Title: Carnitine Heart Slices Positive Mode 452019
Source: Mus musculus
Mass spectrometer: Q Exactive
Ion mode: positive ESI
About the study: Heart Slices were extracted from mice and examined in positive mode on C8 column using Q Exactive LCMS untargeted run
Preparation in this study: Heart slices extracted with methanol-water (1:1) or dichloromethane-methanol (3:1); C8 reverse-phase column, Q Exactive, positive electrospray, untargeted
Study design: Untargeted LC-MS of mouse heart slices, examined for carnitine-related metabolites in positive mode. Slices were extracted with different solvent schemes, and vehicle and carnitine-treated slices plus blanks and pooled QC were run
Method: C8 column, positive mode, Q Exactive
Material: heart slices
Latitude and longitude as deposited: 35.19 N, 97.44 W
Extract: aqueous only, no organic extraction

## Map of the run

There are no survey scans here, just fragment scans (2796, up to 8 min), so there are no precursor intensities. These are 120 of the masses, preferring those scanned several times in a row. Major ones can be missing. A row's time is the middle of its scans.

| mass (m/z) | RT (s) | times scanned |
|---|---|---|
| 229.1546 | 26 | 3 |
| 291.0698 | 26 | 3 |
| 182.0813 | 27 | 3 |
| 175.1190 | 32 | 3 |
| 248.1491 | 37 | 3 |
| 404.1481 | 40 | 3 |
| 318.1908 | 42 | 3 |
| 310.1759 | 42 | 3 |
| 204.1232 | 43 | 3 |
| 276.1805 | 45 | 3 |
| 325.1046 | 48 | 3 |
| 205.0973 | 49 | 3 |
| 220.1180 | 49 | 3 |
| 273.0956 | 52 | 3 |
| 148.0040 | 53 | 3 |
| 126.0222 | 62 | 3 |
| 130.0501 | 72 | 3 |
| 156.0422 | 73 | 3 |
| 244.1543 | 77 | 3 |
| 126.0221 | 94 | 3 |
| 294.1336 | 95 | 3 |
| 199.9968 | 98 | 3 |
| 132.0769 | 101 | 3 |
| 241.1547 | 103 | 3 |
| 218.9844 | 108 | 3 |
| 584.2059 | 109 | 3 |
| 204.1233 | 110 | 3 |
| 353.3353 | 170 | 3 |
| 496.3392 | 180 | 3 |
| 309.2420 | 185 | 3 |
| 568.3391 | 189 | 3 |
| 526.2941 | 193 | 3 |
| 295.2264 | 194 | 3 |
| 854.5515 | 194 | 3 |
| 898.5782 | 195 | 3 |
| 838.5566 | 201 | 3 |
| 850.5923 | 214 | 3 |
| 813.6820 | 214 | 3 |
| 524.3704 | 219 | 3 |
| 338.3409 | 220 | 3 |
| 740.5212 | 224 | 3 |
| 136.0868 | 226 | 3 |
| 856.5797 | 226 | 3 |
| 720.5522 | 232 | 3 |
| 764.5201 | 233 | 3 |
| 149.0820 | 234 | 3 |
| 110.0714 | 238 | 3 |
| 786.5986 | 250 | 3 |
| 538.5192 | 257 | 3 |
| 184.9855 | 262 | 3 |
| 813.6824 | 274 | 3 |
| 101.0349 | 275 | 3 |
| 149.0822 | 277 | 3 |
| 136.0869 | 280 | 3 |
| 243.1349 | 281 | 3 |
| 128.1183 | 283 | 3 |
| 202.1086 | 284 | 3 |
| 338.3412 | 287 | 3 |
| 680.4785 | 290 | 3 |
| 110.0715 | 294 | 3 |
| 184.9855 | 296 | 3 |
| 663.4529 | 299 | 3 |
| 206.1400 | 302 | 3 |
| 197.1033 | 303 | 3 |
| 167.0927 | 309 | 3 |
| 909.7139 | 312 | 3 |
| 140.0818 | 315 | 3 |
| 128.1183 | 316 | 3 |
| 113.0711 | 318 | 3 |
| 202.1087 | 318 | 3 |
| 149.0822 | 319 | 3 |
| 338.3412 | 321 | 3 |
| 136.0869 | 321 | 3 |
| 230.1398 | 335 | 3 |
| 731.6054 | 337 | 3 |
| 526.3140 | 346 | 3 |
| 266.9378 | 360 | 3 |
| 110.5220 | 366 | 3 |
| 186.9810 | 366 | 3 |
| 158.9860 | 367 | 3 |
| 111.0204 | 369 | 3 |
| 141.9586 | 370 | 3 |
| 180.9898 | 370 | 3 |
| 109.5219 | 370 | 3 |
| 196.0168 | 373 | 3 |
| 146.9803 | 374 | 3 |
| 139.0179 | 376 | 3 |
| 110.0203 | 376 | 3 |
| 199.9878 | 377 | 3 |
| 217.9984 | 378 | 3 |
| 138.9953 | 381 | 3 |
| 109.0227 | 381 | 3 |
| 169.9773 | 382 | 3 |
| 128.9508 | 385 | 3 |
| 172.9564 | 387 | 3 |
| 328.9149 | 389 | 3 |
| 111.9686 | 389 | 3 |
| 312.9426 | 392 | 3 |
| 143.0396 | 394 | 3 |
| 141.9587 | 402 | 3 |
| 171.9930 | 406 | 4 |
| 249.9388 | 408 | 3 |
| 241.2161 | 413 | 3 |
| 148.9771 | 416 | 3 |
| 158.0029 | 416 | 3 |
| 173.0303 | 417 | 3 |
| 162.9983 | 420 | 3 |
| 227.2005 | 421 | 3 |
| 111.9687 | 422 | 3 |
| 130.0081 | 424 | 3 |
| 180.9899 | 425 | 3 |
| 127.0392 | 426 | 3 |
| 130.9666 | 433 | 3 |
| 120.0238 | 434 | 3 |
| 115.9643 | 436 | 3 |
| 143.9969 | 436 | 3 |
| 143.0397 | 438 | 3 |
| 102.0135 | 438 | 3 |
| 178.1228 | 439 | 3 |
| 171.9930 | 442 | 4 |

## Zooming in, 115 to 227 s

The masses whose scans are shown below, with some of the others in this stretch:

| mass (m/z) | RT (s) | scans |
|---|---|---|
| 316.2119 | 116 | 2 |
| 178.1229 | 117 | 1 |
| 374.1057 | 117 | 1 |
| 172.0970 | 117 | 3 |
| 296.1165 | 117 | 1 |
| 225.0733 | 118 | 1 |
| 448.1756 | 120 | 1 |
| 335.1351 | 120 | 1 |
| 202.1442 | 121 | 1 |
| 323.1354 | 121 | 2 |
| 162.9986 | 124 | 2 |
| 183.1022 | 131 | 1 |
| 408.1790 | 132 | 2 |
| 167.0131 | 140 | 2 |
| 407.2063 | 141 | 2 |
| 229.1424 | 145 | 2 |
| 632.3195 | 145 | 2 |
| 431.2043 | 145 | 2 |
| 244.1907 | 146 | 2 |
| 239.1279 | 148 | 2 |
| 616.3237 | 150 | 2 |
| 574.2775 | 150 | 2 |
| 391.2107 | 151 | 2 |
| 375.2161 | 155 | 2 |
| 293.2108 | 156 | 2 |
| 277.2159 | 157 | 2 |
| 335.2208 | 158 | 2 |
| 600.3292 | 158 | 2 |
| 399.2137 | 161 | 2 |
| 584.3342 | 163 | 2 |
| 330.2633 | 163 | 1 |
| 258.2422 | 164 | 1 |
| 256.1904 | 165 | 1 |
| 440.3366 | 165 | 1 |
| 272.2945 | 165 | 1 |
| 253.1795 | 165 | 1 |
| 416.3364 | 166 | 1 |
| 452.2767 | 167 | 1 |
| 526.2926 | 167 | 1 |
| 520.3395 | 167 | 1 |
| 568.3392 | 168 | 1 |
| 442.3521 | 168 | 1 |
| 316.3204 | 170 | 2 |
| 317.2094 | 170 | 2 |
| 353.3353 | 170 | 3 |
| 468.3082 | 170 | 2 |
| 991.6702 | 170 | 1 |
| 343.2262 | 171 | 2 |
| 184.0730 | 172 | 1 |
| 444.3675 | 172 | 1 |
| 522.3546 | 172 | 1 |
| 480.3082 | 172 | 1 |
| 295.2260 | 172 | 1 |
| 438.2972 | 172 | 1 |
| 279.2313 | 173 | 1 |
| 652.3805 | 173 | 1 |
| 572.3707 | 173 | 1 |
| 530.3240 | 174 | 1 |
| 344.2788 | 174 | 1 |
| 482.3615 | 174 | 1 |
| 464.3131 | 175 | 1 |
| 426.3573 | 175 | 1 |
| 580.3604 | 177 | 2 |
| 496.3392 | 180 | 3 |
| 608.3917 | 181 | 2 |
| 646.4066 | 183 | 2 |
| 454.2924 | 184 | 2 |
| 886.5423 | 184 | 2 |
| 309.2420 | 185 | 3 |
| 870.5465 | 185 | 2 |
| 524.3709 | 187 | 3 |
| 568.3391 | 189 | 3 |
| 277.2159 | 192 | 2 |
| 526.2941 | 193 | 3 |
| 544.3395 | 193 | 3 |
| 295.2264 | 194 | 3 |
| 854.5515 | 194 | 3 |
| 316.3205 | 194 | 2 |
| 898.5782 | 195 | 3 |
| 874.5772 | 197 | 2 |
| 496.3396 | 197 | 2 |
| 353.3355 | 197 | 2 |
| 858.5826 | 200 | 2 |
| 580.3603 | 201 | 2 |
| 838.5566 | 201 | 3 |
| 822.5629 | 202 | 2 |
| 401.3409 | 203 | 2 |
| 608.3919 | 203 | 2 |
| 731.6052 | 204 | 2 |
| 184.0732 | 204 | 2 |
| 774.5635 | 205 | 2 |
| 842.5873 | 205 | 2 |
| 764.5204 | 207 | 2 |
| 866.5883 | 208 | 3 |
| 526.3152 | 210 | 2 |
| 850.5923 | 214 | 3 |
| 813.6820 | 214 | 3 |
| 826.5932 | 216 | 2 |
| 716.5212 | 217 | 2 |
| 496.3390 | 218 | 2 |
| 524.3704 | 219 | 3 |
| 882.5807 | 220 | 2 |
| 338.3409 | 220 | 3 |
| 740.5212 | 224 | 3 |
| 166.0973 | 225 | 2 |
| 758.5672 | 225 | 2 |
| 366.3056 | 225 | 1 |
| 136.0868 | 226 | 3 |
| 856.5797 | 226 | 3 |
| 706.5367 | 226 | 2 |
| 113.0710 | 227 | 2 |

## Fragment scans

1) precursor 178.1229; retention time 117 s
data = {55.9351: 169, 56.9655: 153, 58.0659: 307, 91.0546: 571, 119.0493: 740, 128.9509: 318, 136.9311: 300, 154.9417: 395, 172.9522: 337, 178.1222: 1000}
C11H16NO+; most likely C11H15NO as [M+H]+. No structure assigned.

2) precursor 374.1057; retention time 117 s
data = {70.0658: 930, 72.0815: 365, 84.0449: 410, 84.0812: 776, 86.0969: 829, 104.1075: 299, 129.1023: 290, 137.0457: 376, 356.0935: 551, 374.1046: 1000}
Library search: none. No formula scored well. Low-mass fragments fit 104.1075 C5H14NO+, 86.0969 C5H12N+, 84.0812 C5H10N+, 84.0449 C4H6NO+, 72.0815 C4H10N+, 70.0658 C4H8N+.

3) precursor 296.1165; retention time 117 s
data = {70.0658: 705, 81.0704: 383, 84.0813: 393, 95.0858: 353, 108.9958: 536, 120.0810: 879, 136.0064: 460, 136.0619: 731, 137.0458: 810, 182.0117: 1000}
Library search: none. No formula scored well. Low-mass fragments fit 120.0810 C8H10N+, 95.0858 C7H11+, 84.0813 C5H10N+, 81.0704 C6H9+, 70.0658 C4H8N+.

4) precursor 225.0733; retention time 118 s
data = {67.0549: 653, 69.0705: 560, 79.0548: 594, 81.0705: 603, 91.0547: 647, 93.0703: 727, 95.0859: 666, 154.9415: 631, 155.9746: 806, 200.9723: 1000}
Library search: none. No formula scored well. Low-mass fragments fit 95.0859 C7H11+, 93.0703 C7H9+, 81.0705 C6H9+, 79.0548 C6H7+, 69.0705 C5H9+, 67.0549 C5H7+.

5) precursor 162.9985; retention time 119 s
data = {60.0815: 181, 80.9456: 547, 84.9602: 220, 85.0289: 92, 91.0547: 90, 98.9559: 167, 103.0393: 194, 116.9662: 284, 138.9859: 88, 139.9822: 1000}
Likely inorganic or metal-containing ion.

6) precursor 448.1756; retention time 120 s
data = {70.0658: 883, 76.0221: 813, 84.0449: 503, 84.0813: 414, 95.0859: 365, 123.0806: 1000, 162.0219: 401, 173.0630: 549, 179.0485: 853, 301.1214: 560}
Tentative composition C18H30N3O8S+.
Peak assignments: 70.0658: C4H8N+; 76.0221: C2H6NS+; 84.0449: C4H6NO+; 84.0813: C5H10N+; 95.0859: C7H11+; 123.0806: C8H11O+; 162.0219: C5H8NO3S+; 173.0630: C8H13O2S+; 179.0485: C5H11N2O3S+; 301.1214: C13H21N2O4S+ (loss of C5H9NO4)

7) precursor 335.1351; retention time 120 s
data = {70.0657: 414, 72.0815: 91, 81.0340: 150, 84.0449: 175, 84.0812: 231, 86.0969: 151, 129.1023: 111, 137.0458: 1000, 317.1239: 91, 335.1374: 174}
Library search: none. Tentative formulas, best first: C15H19N4O5+ 0.50. The first would be C15H18N4O5 as [M+H]+. If C15H19N4O5+: assigned product ions: 317.1239 C15H17N4O4+, 129.1023 C6H13N2O+, 86.0969 C5H12N+, 84.0812 C5H10N+, 84.0449 C4H6NO+, 81.0340 C5H5O+, 72.0815 C4H10N+, 70.0657 C4H8N+.

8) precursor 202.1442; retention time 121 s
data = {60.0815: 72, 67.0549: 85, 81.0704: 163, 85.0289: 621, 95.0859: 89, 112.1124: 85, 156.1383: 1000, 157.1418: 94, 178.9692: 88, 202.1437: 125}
Tentative composition C10H20NO3+. This spectrum alone may not be enough to confirm it.
Peak assignments: 60.0815: C3H10N+ (loss of C7H10O3); 67.0549: C5H7+ (loss of C5H13NO3); 81.0704: C6H9+ (loss of C4H11NO3); 85.0289: C4H5O2+ (loss of C6H15NO); 95.0859: C7H11+ (loss of C3H9NO3); 112.1124: C7H14N+ (loss of C3H6O3); 156.1383: C9H18NO+ (loss of CH2O2); 202.1437: precursor

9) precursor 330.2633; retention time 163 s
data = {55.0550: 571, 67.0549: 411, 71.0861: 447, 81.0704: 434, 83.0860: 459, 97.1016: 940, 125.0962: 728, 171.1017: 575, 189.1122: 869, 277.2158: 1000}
C18H36NO4+; most likely C18H32O4 as [M+NH4]+. No structure assigned. Likely class: Fatty Acyls.
Peak assignments: 55.0550: C4H7+; 67.0549: C5H7+; 71.0861: C5H11+; 81.0704: C6H9+; 83.0860: C6H11+; 97.1016: C7H13+; 125.0962: C8H13O+; 171.1017: C9H15O3+ (loss of C9H21NO); 189.1122: C9H17O4+ (loss of C9H19N); 277.2158: C18H29O2+ (loss of 2 H2O + NH3)

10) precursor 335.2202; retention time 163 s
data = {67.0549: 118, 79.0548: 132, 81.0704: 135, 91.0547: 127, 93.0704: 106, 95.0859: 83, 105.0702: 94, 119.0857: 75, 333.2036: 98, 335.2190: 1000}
Formula C20H30O4, ion [M+H]+. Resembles 14-deoxyandrographolide (C=C1CCC2C(C)(CO)C(O)CCC2(C)C1CCC1=CCOC1=O) but not peak for peak; possibly an isomer. Ambiguous: 7-hydroxy-1,4a-dimethyl-9-oxo-7-propan-2-yl-2,3,4,4b,5,6,10,10a-octahydrophenanthrene-1-carboxylic acid (CC(C)C1(O)C=C2C(=O)CC3C(C)(C(=O)O)CCCC3(C)C2CC1) fits too.
Peak assignments: 67.0549: C5H7+; 79.0548: C6H7+; 81.0704: C6H9+; 91.0547: C7H7+; 93.0704: C7H9+; 95.0859: C7H11+; 105.0702: C8H9+; 119.0857: C9H11+; 335.2190: precursor

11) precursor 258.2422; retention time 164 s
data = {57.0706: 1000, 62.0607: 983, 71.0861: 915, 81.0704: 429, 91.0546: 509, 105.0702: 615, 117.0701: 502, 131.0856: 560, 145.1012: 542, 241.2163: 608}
N-acylethanolamine; NAE 13:0; C15H31NO2; [M+H]+.
Peak assignments: 57.0706: C4H9+; 62.0607: C2H8NO+ (loss of C13H24O); 71.0861: C5H11+ (loss of C10H21NO2); 81.0704: C6H9+; 91.0546: C7H7+; 105.0702: C8H9+; 241.2163: C15H29O2+ (loss of NH3)

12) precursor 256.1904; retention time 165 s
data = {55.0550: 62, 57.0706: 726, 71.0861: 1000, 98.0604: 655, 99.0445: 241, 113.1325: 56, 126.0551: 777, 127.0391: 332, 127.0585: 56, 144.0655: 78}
The ion is C14H26NO3+.
Peak assignments: 55.0550: C4H7+; 57.0706: C4H9+ (loss of C10H17NO3); 71.0861: C5H11+ (loss of C9H15NO3); 98.0604: C5H8NO+ (loss of C9H18O2); 99.0445: C5H7O2+ (loss of C9H19NO); 113.1325: C8H17+ (loss of C6H9NO3); 126.0551: C6H8NO2+ (loss of C8H18O); 127.0391: C6H7O3+ (loss of C8H19N); 144.0655: C6H10NO3+ (loss of C8H16)

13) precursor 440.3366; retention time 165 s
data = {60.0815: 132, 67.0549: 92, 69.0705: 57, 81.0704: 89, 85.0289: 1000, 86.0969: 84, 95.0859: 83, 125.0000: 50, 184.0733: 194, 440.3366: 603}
CAR 18:2;O, C25H45NO5, [M+H]+; acylcarnitine by its class-specific fragments.
Peak assignments: 60.0815: C3H10N+; 67.0549: C5H7+; 69.0705: C5H9+; 81.0704: C6H9+; 85.0289: C4H5O2+; 86.0969: C5H12N+; 95.0859: C7H11+; 440.3366: precursor

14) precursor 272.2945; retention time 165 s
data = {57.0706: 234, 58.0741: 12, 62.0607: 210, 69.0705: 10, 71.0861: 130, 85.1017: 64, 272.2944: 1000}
C17H38NO+; most likely C17H37NO as [M+H]+. No structure assigned.
Peak assignments: 57.0706: C4H9+; 62.0607: C2H8NO+; 69.0705: C5H9+; 71.0861: C5H11+; 85.1017: C6H13+ (loss of C11H25NO); 272.2944: precursor

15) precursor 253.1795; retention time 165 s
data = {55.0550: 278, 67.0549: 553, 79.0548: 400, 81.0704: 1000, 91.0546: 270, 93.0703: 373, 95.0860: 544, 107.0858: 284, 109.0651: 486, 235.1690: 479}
The ion is C15H25O3+.
Peak assignments: 55.0550: C4H7+ (loss of C11H18O3); 67.0549: C5H7+ (loss of C10H18O3); 79.0548: C6H7+ (loss of C9H18O3); 81.0704: C6H9+ (loss of C9H16O3); 91.0546: C7H7+ (loss of C8H18O3); 93.0703: C7H9+ (loss of C8H16O3); 95.0860: C7H11+ (loss of C8H14O3); 107.0858: C8H11+ (loss of C7H14O3); 109.0651: C7H9O+ (loss of C8H16O2); 235.1690: C15H23O2+ (loss of H2O)

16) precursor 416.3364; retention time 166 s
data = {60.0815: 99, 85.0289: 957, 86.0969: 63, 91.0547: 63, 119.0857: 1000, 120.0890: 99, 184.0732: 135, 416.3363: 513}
[M+H]+ of CAR 16:0;O, C23H45NO5 (rule-based lipid annotation). Only the carbons, unsaturation and extra oxygens of the chain are known.
Peak assignments: 60.0815: C3H10N+; 85.0289: C4H5O2+; 86.0969: C5H12N+; 91.0547: C7H7+; 119.0857: C9H11+; 416.3363: precursor

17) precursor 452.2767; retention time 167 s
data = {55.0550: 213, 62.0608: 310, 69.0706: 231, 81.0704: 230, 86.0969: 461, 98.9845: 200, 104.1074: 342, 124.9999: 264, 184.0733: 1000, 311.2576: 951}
The ion is C21H43NO7P+. Likely class: Glycerophospholipids.
Peak assignments: 55.0550: C4H7+; 62.0608: C2H8NO+; 69.0706: C5H9+; 81.0704: C6H9+; 86.0969: C5H12N+; 98.9845: H4O4P+; 104.1074: C5H14NO+; 124.9999: C2H6O4P+; 184.0733: C5H15NO4P+; 311.2576: C19H35O3+ (loss of C2H8NO4P)

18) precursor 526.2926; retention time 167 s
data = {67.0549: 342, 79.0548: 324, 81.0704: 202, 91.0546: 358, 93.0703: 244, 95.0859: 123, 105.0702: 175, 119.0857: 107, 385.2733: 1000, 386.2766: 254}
[M+H]+ of LPE 22:6, C27H44NO7P (rule-based lipid annotation). The chain is known only by its carbons and double bonds.
Peak assignments: 67.0549: C5H7+; 79.0548: C6H7+; 81.0704: C6H9+; 91.0546: C7H7+; 93.0703: C7H9+; 95.0859: C7H11+; 105.0702: C8H9+; 119.0857: C9H11+

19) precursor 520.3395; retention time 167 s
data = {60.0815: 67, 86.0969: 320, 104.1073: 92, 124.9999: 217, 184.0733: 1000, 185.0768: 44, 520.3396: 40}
Fragments are those of a lysophosphatidylcholine. Mass fits LPC 18:2, C26H50NO7P, as [M+H]+. The chain is known only by its carbons and double bonds.
Peak assignments: 60.0815: C3H10N+; 86.0969: C5H12N+; 104.1073: C5H14NO+; 124.9999: C2H6O4P+; 184.0733: C5H15NO4P+; 520.3396: precursor

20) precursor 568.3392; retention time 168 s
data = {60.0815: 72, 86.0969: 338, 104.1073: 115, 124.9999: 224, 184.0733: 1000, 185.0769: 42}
Lipid: LPC 22:6 (C30H50NO7P, [M+H]+).
Peak assignments: 60.0815: C3H10N+; 86.0969: C5H12N+; 104.1073: C5H14NO+; 124.9999: C2H6O4P+; 184.0733: C5H15NO4P+

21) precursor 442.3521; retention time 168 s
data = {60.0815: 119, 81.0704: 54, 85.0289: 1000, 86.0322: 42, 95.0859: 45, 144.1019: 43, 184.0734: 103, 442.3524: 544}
Fragments are those of a acylcarnitine. Mass fits CAR 18:1;O, C25H47NO5, as [M+H]+.
Peak assignments: 60.0815: C3H10N+; 81.0704: C6H9+; 85.0289: C4H5O2+; 95.0859: C7H11+; 144.1019: C7H14NO2+; 442.3524: precursor

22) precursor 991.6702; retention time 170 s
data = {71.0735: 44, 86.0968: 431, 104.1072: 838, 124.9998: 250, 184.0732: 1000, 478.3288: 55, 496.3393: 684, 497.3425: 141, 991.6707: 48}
The ion is C48H101N2O14P2+. Likely class: Glycerophospholipids.
Peak assignments: 86.0968: C5H12N+; 104.1072: C5H14NO+; 124.9998: C2H6O4P+; 184.0732: C5H15NO4P+; 478.3288: C24H49NO6P+; 991.6707: precursor

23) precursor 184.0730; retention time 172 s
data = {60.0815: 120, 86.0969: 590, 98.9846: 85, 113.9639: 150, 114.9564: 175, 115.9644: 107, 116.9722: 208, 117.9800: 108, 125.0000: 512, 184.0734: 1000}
The ion is C5H15NO4P+. May be an in-source fragment.
Peak assignments: 60.0815: C3H10N+ (loss of C2H5O4P); 86.0969: C5H12N+ (loss of H3PO4); 98.9846: H4O4P+ (loss of C5H11N); 125.0000: C2H6O4P+ (loss of C3H9N); 184.0734: precursor

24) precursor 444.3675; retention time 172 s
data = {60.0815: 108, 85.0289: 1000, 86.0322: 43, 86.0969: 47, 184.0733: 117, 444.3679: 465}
Fragments are those of a acylcarnitine. Mass fits CAR 18:0;O, C25H49NO5, as [M+H]+. The places of the oxygens and of any double bond are not determined.
Peak assignments: 60.0815: C3H10N+; 85.0289: C4H5O2+; 86.0969: C5H12N+; 444.3679: precursor

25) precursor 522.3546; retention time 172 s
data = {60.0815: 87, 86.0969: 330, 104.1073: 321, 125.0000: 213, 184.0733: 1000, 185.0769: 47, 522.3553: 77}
Fragments are those of a lysophosphatidylcholine. Mass fits LPC 18:1, C26H52NO7P, as [M+H]+.
Peak assignments: 60.0815: C3H10N+; 86.0969: C5H12N+; 104.1073: C5H14NO+; 125.0000: C2H6O4P+; 184.0733: C5H15NO4P+; 522.3553: precursor

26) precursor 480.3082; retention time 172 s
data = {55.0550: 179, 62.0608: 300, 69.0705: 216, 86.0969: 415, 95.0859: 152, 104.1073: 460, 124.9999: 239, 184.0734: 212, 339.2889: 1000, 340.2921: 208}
Elutes with scan 21, and together they fit one molecule, C25H47NO5, as [M+H]+ there and [M+K]+ here. Without that clue: The ion is C23H47NO7P+. Likely class: Glycerophospholipids.
Peak assignments: 55.0550: C4H7+; 62.0608: C2H8NO+; 69.0705: C5H9+; 86.0969: C5H12N+; 95.0859: C7H11+; 104.1073: C5H14NO+; 124.9999: C2H6O4P+; 184.0734: C5H15NO4P+; 339.2889: C21H39O3+ (loss of C2H8NO4P)

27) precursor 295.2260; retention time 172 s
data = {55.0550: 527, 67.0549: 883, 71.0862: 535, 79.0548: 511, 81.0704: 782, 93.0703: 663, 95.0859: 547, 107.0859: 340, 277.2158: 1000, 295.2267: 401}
The ion is C18H31O3+.
Peak assignments: 55.0550: C4H7+; 67.0549: C5H7+; 71.0862: C5H11+; 79.0548: C6H7+; 81.0704: C6H9+; 93.0703: C7H9+; 95.0859: C7H11+; 107.0859: C8H11+ (loss of C10H20O3); 277.2158: C18H29O2+ (loss of H2O); 295.2267: precursor

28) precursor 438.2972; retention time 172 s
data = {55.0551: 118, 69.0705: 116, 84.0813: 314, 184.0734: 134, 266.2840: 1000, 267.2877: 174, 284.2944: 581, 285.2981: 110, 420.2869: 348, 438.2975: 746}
[M+H]+ of C21H44NO6P. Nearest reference: LPE O-16:1; the fit is partial. Belongs to ether lysophosphatidylethanolamine.
Peak assignments: 84.0813: C5H10N+; 266.2840: C18H36N+ (loss of C3H9O6P); 284.2944: C18H38NO+ (loss of C3H7O5P); 420.2869: C21H43NO5P+ (loss of H2O); 438.2975: precursor

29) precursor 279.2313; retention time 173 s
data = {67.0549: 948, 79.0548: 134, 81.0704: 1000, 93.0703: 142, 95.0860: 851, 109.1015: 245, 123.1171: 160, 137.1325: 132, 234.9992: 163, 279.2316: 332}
The ion is C18H31O2+. Likely class: Fatty Acyls.
Peak assignments: 67.0549: C5H7+; 79.0548: C6H7+; 81.0704: C6H9+ (loss of C12H22O2); 93.0703: C7H9+ (loss of C11H22O2); 95.0860: C7H11+ (loss of C11H20O2); 109.1015: C8H13+ (loss of C10H18O2); 123.1171: C9H15+ (loss of C9H16O2); 137.1325: C10H17+ (loss of C8H14O2); 279.2316: precursor

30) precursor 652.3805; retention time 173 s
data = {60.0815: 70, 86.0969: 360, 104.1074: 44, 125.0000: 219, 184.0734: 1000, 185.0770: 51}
Tentative composition C31H59NO11P+.
Peak assignments: 60.0815: C3H10N+; 86.0969: C5H12N+; 104.1074: C5H14NO+; 125.0000: C2H6O4P+; 184.0734: C5H15NO4P+

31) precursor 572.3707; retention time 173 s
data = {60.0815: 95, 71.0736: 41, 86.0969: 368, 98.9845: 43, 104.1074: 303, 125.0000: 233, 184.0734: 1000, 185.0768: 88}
LPC 22:4, C30H54NO7P, [M+H]+; lysophosphatidylcholine by its class-specific fragments.
Peak assignments: 60.0815: C3H10N+; 86.0969: C5H12N+; 98.9845: H4O4P+; 104.1074: C5H14NO+; 125.0000: C2H6O4P+; 184.0734: C5H15NO4P+

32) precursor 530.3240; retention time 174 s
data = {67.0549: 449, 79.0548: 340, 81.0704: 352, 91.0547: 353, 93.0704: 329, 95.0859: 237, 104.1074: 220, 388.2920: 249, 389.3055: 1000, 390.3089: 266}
The ion is C27H49NO7P+. Likely class: Glycerophospholipids.
Peak assignments: 67.0549: C5H7+; 79.0548: C6H7+; 81.0704: C6H9+; 91.0547: C7H7+; 93.0704: C7H9+; 95.0859: C7H11+; 104.1074: C5H14NO+; 389.3055: C25H41O3+ (loss of C2H8NO4P)

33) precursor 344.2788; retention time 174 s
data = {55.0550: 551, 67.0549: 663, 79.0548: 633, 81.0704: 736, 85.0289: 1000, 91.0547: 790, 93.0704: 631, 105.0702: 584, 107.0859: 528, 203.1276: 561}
Tentative composition C19H38NO4+.
Peak assignments: 55.0550: C4H7+; 67.0549: C5H7+; 79.0548: C6H7+; 81.0704: C6H9+; 85.0289: C4H5O2+; 91.0547: C7H7+; 93.0704: C7H9+; 105.0702: C8H9+; 107.0859: C8H11+; 203.1276: C10H19O4+ (loss of C9H19N)

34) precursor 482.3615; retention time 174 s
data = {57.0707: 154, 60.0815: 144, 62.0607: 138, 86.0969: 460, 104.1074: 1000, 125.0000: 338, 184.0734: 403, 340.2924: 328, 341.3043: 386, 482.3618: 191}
[M+H]+ of C24H52NO6P. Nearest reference: LPC O-16:0; the fit is partial.
Peak assignments: 57.0707: C4H9+; 60.0815: C3H10N+; 86.0969: C5H12N+; 104.1074: C5H14NO+; 125.0000: C2H6O4P+; 184.0734: C5H15NO4P+; 482.3618: precursor

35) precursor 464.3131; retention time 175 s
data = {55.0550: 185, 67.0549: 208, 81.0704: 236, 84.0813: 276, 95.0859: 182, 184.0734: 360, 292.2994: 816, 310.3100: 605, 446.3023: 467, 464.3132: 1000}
Lipid LPE O-18:2 (C23H46NO6P, [M+H]+); chains and positions are not fixed.
Peak assignments: 55.0550: C4H7+; 67.0549: C5H7+; 81.0704: C6H9+; 84.0813: C5H10N+; 95.0859: C7H11+; 184.0734: C5H15NO4P+; 292.2994: C20H38N+ (loss of C3H9O6P); 310.3100: C20H40NO+ (loss of C3H7O5P); 446.3023: C23H45NO5P+ (loss of H2O); 464.3132: precursor

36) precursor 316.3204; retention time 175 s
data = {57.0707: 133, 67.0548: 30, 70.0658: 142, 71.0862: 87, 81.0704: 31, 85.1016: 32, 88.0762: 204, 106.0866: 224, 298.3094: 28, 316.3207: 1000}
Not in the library, but it fragments like 2,2'-(Tetradecylimino)diethanol (CCCCCCCCCCCCCCN(CCO)CCO) offset by +14.0157 = +CH2. (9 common, 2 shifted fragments) That gives C19H41NO2 ([M+H]+). The link is tentative.
Peak assignments: 57.0707: C4H9+; 70.0658: C4H8N+; 71.0862: C5H11+; 85.1016: C6H13+; 88.0762: C4H10NO+; 106.0866: C4H12NO2+; 316.3207: precursor

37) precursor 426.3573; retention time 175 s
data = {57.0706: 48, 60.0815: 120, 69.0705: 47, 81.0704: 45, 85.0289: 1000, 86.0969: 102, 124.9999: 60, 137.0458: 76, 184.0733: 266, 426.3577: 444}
Fragments are those of a acylcarnitine. Mass fits CAR 18:1, C25H47NO4, as [M+H]+. The chain is known only by its carbons and double bonds.
Peak assignments: 57.0706: C4H9+; 60.0815: C3H10N+; 69.0705: C5H9+; 81.0704: C6H9+; 85.0289: C4H5O2+; 86.0969: C5H12N+; 426.3577: precursor

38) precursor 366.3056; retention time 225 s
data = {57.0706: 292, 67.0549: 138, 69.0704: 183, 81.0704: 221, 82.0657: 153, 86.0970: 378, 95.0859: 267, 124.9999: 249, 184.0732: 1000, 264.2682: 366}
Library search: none. No formula scored well. Low-mass fragments fit 95.0859 C7H11+, 86.0970 C5H12N+, 82.0657 C5H8N+, 81.0704 C6H9+, 69.0704 C5H9+, 67.0549 C5H7+, 57.0706 C4H9+.

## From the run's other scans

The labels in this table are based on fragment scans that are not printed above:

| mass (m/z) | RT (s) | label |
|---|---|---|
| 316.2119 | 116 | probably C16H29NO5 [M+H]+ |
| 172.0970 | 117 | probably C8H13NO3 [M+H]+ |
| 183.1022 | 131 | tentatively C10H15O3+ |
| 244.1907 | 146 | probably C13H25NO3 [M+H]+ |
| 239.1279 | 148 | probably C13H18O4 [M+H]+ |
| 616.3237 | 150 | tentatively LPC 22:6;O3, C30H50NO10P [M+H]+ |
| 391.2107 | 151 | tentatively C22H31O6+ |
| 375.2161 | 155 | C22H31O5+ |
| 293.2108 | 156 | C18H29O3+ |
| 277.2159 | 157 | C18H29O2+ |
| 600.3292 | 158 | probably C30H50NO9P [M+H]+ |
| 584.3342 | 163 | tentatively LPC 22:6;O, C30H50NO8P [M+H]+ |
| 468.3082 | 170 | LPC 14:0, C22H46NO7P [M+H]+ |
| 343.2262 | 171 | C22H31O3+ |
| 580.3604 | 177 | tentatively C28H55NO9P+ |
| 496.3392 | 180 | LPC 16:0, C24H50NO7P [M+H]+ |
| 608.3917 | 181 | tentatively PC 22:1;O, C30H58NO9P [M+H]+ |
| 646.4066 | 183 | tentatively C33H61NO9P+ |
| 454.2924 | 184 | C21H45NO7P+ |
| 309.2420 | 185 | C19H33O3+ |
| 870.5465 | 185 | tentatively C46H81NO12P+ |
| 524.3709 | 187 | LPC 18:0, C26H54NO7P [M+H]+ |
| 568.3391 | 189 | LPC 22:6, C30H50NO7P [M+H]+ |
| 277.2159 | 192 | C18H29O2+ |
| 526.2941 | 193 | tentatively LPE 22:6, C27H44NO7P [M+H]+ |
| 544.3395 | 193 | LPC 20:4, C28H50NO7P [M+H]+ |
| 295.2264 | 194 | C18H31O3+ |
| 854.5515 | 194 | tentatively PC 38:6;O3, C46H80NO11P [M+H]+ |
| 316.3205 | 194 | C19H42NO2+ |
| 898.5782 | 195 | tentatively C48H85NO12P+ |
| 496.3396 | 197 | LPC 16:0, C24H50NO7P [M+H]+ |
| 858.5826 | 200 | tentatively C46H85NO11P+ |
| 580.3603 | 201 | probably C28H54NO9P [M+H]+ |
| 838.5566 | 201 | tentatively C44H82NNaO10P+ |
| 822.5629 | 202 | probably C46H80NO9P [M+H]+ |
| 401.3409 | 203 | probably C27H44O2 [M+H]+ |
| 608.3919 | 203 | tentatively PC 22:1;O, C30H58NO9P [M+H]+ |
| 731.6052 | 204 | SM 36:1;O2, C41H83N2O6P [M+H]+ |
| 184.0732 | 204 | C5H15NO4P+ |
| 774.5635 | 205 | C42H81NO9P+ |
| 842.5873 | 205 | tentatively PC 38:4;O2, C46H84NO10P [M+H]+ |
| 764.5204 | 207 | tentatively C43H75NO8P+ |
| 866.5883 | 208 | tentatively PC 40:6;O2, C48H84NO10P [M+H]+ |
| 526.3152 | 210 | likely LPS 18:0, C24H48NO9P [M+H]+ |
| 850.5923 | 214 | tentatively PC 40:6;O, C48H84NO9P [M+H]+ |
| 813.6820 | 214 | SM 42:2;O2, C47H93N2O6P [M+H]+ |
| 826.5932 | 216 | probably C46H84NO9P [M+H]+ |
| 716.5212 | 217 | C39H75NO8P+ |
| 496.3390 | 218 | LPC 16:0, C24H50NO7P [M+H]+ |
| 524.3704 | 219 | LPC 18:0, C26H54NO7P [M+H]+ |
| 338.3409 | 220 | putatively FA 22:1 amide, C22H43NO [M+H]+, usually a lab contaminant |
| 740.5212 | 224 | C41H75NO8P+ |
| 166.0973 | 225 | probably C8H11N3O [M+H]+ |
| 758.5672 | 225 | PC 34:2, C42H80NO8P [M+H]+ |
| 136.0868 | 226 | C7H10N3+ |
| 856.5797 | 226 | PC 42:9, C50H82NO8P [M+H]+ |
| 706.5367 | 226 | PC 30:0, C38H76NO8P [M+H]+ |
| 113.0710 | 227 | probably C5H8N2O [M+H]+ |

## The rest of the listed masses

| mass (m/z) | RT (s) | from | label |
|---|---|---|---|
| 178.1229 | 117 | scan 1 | probably C11H15NO [M+H]+ |
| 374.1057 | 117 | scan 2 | unlabelled |
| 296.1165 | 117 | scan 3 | unlabelled |
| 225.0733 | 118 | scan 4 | unlabelled |
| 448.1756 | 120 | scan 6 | tentatively C18H30N3O8S+ |
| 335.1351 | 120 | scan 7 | unlabelled |
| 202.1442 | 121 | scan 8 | tentatively C10H20NO3+ |
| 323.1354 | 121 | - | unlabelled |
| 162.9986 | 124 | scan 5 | probably an inorganic or metal-containing ion |
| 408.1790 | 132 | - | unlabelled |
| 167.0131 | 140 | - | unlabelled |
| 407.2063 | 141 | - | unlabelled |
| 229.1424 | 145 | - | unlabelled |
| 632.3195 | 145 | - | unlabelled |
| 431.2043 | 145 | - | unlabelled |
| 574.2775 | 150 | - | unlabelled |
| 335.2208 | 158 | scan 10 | tentatively 14-deoxyandrographolide or an isomer, C20H30O4 [M+H]+ |
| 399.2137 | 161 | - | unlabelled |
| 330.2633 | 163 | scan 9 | probably C18H32O4 [M+NH4]+ |
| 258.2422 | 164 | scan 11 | NAE 13:0, C15H31NO2 [M+H]+ |
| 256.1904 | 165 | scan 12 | C14H26NO3+ |
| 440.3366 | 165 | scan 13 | CAR 18:2;O, C25H45NO5 [M+H]+ |
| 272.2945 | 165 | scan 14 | probably C17H37NO [M+H]+ |
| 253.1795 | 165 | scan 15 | C15H25O3+ |
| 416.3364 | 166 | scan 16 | CAR 16:0;O, C23H45NO5 [M+H]+ |
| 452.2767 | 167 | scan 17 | C21H43NO7P+ |
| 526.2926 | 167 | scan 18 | LPE 22:6, C27H44NO7P [M+H]+ |
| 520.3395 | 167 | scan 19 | LPC 18:2, C26H50NO7P [M+H]+ |
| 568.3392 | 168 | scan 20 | LPC 22:6, C30H50NO7P [M+H]+ |
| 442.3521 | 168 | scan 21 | CAR 18:1;O, C25H47NO5 [M+H]+ |
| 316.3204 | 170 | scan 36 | probably C19H41NO2 [M+H]+ |
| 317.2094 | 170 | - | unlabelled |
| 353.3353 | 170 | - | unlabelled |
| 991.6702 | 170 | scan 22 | C48H101N2O14P2+ |
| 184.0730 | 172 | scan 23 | C5H15NO4P+ |
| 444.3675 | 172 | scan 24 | CAR 18:0;O, C25H49NO5 [M+H]+ |
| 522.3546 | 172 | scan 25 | LPC 18:1, C26H52NO7P [M+H]+ |
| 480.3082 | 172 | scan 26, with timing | C23H47NO7P+, though it may just be [M+K]+ of the molecule that gives 442.3521 (CAR 18:1;O) |
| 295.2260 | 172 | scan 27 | C18H31O3+ |
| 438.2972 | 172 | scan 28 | tentatively LPE O-16:1 or an isomer, C21H44NO6P [M+H]+ |
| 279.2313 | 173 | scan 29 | C18H31O2+ |
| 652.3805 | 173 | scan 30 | tentatively C31H59NO11P+ |
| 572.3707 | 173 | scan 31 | LPC 22:4, C30H54NO7P [M+H]+ |
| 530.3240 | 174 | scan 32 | C27H49NO7P+ |
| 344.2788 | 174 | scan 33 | tentatively C19H38NO4+ |
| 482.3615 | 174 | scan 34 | tentatively LPC O-16:0 or an isomer, C24H52NO6P [M+H]+ |
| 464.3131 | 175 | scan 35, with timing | LPE O-18:2, C23H46NO6P [M+H]+, though it may just be [M+K]+ of the molecule that gives 426.3573 (CAR 18:1) |
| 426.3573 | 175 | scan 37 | CAR 18:1, C25H47NO4 [M+H]+ |
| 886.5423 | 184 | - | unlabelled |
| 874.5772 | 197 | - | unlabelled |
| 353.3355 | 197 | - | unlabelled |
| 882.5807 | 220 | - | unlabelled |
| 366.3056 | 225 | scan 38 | unlabelled |